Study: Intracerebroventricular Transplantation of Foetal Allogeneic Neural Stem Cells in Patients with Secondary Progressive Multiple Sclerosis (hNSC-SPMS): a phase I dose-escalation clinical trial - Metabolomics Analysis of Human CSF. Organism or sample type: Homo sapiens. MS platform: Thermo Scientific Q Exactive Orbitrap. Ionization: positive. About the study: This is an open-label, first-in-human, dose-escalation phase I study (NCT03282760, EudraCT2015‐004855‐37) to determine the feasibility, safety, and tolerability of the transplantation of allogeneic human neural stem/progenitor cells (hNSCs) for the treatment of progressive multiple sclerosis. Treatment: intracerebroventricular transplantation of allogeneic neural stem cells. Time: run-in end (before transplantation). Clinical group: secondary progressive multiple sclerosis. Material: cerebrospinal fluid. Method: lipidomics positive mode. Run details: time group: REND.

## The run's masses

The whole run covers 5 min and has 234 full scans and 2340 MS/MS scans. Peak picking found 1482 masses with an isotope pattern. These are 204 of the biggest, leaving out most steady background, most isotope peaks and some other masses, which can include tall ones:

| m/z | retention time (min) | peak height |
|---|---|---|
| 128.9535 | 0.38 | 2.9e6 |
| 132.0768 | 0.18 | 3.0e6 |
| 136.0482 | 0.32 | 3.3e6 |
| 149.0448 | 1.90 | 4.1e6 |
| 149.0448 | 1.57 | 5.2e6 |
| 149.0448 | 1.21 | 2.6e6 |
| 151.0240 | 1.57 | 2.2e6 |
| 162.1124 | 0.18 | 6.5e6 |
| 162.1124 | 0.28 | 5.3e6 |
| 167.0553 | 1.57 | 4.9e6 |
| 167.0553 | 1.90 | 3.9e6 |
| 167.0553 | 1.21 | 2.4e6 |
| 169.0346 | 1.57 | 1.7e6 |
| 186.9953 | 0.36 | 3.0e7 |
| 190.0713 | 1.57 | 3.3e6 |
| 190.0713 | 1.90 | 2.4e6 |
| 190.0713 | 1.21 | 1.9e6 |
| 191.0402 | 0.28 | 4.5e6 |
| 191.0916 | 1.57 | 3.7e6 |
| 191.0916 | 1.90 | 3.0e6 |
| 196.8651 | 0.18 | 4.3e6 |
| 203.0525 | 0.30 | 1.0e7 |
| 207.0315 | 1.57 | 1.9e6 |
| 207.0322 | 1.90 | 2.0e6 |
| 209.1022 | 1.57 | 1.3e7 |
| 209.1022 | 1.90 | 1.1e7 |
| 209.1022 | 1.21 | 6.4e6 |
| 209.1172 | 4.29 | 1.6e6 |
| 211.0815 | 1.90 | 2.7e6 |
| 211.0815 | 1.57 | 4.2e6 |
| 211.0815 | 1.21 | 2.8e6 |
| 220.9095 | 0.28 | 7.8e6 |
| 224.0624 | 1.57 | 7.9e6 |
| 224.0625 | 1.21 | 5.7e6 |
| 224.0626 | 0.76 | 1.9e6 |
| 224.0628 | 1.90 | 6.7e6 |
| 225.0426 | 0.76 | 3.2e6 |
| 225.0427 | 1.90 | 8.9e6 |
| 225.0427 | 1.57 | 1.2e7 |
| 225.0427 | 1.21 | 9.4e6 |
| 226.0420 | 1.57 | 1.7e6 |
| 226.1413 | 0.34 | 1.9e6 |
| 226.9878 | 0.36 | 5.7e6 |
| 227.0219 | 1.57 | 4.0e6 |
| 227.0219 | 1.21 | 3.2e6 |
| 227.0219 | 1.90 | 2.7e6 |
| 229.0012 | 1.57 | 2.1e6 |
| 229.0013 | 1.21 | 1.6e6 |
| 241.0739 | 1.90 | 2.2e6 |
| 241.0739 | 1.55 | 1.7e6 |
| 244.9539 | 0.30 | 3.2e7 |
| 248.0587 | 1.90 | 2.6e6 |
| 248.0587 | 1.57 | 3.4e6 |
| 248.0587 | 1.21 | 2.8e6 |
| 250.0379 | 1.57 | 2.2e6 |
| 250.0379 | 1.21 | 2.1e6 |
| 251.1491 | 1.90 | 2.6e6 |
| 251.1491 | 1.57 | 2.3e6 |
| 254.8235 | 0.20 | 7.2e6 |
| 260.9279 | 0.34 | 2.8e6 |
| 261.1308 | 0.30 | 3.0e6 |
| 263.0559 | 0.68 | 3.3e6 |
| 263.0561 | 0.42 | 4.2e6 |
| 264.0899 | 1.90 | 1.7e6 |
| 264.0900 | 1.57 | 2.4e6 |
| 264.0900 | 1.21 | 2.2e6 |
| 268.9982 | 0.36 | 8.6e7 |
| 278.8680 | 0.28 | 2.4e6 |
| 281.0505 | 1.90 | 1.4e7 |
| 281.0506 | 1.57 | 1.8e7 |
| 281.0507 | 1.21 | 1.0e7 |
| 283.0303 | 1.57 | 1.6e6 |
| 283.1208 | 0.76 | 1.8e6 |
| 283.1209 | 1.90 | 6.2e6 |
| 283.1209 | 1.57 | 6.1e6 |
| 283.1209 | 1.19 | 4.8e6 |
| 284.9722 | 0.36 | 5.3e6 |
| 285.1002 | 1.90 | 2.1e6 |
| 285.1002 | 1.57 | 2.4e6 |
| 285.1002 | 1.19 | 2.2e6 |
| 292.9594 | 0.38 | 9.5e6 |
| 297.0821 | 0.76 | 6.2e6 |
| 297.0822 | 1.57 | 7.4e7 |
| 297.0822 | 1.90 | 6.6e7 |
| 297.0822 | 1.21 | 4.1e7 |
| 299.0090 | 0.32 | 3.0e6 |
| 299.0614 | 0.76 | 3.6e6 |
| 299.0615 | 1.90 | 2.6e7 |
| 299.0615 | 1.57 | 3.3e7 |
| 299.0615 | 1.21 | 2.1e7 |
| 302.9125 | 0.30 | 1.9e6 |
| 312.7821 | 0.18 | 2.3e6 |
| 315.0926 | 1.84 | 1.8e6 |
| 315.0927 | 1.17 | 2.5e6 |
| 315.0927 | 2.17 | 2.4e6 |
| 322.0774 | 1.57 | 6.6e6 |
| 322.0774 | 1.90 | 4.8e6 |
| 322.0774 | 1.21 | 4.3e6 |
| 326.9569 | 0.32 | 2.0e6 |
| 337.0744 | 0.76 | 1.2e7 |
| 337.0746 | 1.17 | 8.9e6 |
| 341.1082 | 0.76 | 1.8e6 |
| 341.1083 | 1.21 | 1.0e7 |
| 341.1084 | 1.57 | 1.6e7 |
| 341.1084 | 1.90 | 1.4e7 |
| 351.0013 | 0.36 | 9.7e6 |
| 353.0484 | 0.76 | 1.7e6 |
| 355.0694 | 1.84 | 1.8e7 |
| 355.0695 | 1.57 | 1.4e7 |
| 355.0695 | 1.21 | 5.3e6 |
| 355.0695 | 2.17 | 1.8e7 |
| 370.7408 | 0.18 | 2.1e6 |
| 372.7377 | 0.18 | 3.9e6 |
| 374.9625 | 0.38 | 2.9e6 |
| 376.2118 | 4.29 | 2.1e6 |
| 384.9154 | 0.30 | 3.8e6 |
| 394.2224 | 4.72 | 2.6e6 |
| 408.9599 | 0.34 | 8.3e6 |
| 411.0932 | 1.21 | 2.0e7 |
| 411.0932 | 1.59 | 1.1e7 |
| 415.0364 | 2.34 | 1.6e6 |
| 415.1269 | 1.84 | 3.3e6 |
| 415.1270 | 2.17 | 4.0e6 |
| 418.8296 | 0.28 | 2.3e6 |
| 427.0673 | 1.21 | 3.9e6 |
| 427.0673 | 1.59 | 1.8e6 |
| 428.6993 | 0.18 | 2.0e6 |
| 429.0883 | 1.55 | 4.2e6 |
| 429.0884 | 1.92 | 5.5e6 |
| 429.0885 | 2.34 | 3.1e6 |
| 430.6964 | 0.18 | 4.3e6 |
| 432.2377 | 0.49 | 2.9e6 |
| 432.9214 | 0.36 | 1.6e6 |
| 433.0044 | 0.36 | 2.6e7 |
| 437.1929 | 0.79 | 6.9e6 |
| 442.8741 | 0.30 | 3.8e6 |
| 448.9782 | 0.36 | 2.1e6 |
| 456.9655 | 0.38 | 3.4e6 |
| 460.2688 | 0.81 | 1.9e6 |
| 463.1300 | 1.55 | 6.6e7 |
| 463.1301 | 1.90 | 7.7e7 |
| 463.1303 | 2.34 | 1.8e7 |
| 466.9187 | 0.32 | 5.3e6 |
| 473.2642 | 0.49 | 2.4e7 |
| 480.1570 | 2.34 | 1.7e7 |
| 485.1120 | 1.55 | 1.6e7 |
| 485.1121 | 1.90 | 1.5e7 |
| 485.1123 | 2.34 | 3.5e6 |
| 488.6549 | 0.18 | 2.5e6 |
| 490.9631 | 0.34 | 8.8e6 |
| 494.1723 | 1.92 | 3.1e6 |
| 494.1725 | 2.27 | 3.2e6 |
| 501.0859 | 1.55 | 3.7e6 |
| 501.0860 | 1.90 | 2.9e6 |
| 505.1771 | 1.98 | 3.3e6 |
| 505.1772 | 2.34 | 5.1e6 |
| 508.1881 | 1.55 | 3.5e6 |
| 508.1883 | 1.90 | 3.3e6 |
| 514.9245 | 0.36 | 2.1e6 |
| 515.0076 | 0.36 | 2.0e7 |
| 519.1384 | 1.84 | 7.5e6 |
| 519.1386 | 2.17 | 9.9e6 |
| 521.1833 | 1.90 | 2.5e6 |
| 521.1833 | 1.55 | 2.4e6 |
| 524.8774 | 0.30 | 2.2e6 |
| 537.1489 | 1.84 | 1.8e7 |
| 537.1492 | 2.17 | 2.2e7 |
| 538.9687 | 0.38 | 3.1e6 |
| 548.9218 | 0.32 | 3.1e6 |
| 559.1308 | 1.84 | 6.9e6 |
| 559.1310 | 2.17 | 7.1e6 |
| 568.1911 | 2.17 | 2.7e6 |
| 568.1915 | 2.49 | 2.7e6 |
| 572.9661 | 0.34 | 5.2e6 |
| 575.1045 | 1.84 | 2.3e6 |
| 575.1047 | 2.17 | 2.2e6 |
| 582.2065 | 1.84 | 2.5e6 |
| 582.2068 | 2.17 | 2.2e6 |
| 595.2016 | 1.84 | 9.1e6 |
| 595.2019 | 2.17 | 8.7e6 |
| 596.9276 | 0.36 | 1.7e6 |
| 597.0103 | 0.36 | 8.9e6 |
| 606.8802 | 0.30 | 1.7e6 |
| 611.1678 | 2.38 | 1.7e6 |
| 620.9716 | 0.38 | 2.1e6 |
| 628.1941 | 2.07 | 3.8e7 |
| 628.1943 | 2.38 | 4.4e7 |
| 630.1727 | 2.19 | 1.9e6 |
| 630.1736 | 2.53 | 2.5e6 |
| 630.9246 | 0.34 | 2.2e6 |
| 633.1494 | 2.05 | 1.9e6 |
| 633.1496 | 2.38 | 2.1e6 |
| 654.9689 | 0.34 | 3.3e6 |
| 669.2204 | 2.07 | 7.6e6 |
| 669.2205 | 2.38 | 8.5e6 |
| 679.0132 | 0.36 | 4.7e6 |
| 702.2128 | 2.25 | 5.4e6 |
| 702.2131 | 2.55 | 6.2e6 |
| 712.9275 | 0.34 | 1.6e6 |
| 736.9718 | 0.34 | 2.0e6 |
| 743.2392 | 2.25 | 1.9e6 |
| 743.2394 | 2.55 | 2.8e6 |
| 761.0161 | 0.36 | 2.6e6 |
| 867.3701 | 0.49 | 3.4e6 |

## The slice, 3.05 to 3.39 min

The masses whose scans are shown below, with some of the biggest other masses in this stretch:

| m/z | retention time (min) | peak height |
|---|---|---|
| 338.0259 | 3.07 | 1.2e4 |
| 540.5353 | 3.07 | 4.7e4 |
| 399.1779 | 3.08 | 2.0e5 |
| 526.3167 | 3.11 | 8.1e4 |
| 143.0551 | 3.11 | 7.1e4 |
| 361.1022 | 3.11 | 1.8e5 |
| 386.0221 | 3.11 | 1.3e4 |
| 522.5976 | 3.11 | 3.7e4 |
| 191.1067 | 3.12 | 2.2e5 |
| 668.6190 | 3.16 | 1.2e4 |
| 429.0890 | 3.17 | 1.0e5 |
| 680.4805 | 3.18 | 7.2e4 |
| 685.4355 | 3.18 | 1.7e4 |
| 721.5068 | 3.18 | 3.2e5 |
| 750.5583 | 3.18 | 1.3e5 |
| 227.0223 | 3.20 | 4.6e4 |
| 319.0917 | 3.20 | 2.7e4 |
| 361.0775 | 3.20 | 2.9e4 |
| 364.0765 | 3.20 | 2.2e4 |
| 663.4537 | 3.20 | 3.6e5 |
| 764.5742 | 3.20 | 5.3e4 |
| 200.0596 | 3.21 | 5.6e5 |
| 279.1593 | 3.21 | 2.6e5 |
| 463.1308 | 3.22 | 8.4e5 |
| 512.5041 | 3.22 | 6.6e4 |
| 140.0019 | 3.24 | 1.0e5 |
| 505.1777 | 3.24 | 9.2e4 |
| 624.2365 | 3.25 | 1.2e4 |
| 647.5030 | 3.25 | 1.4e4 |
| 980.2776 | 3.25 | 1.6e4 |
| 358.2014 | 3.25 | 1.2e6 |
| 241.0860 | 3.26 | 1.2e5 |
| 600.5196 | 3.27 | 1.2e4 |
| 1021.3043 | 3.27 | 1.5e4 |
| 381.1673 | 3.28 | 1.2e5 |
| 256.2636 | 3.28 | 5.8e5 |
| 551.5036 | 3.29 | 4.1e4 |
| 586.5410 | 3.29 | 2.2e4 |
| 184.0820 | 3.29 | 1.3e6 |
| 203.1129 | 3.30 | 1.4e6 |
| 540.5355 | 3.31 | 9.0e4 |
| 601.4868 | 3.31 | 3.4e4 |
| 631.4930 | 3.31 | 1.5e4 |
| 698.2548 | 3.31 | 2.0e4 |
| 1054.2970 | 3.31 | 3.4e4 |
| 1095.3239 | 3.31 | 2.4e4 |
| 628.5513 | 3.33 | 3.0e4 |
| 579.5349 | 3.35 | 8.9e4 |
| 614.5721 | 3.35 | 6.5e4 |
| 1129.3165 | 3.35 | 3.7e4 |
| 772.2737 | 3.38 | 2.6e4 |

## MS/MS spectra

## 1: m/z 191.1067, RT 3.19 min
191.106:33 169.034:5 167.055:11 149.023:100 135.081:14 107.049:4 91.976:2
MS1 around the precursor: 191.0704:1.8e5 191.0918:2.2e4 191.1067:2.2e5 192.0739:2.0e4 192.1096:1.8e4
The ion is C12H15O2+. This ion alone may not settle the call. Much of the strong signal is not assigned to this ion.

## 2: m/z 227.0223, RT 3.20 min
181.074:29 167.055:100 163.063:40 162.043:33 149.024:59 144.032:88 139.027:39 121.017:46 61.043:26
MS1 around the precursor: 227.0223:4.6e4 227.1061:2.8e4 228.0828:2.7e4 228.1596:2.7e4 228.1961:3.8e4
Reads as siloxane background ion. The spectrum may be mixed.

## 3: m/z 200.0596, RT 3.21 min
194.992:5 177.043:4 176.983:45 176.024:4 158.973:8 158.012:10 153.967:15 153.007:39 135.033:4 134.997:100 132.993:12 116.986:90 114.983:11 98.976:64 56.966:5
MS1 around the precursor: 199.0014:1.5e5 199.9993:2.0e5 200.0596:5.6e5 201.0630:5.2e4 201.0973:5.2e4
Likely calcium adduct ion: CaC8H13N2Na+.

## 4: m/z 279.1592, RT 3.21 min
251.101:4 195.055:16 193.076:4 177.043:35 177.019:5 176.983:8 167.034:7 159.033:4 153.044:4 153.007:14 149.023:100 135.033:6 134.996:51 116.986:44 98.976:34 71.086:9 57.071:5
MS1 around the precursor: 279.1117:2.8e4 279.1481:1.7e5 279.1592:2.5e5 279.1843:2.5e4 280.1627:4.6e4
Tentative composition C16H23O4+. This spectrum alone may not be enough to confirm it. Much of the strong signal is not assigned to this ion. The spectrum may be mixed.

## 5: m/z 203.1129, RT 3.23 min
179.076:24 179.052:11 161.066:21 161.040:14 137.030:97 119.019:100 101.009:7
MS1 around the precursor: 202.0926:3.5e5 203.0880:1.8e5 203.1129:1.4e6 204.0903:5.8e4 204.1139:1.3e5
Likely magnesium adduct ion: MgC8H19O4+.

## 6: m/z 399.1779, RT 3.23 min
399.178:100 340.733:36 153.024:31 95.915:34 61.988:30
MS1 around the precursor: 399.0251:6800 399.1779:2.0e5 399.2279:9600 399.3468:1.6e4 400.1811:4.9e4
Tentative composition C21H28NaO6+. This ion alone may not settle the call. Much of the strong signal is not assigned to this ion.

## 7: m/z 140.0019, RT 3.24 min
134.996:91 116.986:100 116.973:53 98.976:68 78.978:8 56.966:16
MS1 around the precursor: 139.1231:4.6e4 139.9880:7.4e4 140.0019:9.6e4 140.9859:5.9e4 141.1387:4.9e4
Reads as inorganic or metal-containing ion. The spectrum may be mixed.

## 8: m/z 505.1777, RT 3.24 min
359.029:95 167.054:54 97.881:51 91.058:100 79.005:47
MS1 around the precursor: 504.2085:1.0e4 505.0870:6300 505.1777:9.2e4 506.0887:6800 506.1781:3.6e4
Reads as siloxane background ion. A better scan would help confirm this.

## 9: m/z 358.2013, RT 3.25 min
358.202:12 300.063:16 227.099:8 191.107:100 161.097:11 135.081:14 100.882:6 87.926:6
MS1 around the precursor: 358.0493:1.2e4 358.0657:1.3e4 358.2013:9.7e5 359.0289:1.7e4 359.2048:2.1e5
[M+NH4]+ of C21H24O4, probably Bisphenol A diglycidyl ether, CC(C)(c1ccc(OCC2CO2)cc1)c1ccc(OCC2CO2)cc1.
Peak formulas, by exact mass:
  358.202 precursor
  191.107 C12H15O2+ (loss of C9H13NO2)
  161.097 C11H13O+ (loss of C10H15NO3)
  135.081 C9H11O+
Structure candidates for C21H24O4 [M+NH4]+, most likely first:
  Bisphenol A diglycidyl ether, CC(C)(c1ccc(OCC2CO2)cc1)c1ccc(OCC2CO2)cc1, p=0.87
  not listed, p=0.13

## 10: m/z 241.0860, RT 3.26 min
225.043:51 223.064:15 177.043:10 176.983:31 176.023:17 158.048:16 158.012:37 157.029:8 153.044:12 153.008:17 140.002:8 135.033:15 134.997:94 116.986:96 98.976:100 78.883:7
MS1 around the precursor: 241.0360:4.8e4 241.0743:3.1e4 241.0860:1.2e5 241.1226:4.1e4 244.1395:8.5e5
Likely calcium adduct ion: CaC9H17N2O3+. The spectrum may be mixed.

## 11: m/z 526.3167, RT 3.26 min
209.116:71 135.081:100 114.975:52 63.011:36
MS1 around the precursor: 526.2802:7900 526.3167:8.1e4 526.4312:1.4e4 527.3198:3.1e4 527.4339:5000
Tentative composition C31H44NO6+. A better scan would help confirm this.
Peak formulas, by exact mass:
  135.081 C9H11O+

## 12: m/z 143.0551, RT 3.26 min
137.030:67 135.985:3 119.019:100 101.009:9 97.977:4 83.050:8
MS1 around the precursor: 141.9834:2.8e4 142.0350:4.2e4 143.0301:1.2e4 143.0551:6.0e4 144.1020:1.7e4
Likely magnesium adduct ion: MgC5H11O3+.

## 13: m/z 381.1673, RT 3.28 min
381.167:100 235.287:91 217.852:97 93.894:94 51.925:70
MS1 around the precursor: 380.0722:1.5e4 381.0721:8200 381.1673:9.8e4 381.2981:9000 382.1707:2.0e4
The ion is C21H26NaO5+. This ion alone may not settle the call. Much of the strong signal is not assigned to this ion.

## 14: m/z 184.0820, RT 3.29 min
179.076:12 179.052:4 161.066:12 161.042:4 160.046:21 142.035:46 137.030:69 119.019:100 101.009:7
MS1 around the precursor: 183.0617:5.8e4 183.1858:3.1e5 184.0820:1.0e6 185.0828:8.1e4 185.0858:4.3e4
Likely magnesium adduct ion: MgC7H14NO3+.

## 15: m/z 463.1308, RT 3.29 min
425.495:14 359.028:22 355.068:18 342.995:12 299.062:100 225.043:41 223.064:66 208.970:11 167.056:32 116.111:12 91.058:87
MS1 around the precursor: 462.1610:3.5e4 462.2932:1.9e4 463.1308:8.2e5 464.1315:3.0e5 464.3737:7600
Reads as siloxane background ion.

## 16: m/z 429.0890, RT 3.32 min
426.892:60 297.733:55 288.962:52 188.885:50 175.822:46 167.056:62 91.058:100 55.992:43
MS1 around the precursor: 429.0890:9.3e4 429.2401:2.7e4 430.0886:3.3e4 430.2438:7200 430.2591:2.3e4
Reads as siloxane background ion. A better scan would help confirm this.

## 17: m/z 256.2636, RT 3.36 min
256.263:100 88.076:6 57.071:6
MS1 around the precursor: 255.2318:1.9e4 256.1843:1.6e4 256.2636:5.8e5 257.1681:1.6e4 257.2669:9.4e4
The ion is C16H34NO+. A better scan would help confirm this.
Peak formulas, by exact mass:
  256.263 precursor
  88.076 C4H10NO+ (loss of C12H24)
  57.071 C4H9+ (loss of C12H25NO)
Structure candidates for C16H33NO [M+H]+, most likely first:
  Palmitamide, CCCCCCCCCCCCCCCC(N)=O, p=0.18
  not listed, p=0.82

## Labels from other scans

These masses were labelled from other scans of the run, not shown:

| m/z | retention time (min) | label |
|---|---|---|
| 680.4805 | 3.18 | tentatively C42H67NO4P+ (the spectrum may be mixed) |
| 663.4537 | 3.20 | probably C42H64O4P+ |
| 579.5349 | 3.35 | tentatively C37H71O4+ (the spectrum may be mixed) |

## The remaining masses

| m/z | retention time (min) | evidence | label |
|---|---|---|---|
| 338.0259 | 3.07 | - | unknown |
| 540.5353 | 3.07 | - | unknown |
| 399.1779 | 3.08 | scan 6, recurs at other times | tentatively C21H28NaO6+ (the spectrum may be mixed) (perhaps background, or a peak's tail) |
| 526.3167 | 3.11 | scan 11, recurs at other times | tentatively C31H44NO6+ (perhaps background, or a peak's tail) |
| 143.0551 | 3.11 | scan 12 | probably a magnesium adduct ion |
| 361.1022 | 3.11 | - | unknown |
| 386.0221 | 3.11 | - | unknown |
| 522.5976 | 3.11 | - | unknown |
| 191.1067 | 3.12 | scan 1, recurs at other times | probably C12H15O2+ (the spectrum may be mixed) (perhaps background, or a peak's tail) |
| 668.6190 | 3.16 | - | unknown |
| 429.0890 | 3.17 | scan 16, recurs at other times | probably a siloxane background ion (perhaps background, or a peak's tail) |
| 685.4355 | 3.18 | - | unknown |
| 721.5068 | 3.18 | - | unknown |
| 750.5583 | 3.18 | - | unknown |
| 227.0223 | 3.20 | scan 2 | probably a siloxane background ion |
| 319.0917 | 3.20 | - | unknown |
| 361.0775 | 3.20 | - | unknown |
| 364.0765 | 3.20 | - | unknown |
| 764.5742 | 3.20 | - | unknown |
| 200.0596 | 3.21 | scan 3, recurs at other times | probably a calcium adduct ion (perhaps background, or a peak's tail) |
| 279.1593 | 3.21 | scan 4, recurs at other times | tentatively C16H23O4+ (the spectrum may be mixed) (perhaps background, or a peak's tail) |
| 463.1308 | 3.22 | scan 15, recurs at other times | probably a siloxane background ion (perhaps background, or a peak's tail) |
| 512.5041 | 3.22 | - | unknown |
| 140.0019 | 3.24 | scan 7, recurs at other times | probably an inorganic or metal-containing ion (perhaps background, or a peak's tail) |
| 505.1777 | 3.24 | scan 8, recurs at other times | probably a siloxane background ion (perhaps background, or a peak's tail) |
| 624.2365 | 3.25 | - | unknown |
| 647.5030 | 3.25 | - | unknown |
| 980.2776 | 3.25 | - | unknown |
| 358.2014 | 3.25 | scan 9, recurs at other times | likely Bisphenol A diglycidyl ether, C21H24O4 [M+NH4]+, usually a lab contaminant (perhaps background, or a peak's tail) |
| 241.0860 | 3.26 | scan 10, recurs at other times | probably a calcium adduct ion (perhaps background, or a peak's tail) |
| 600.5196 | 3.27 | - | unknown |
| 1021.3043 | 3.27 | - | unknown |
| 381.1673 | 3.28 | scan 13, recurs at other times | probably C21H26NaO5+ (the spectrum may be mixed) (perhaps background, or a peak's tail) |
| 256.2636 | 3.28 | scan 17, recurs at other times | probably C16H34NO+ (perhaps background, or a peak's tail) |
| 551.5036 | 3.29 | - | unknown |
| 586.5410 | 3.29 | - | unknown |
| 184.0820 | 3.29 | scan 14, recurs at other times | probably a magnesium adduct ion (perhaps background, or a peak's tail) |
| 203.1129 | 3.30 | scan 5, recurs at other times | probably a magnesium adduct ion (perhaps background, or a peak's tail) |
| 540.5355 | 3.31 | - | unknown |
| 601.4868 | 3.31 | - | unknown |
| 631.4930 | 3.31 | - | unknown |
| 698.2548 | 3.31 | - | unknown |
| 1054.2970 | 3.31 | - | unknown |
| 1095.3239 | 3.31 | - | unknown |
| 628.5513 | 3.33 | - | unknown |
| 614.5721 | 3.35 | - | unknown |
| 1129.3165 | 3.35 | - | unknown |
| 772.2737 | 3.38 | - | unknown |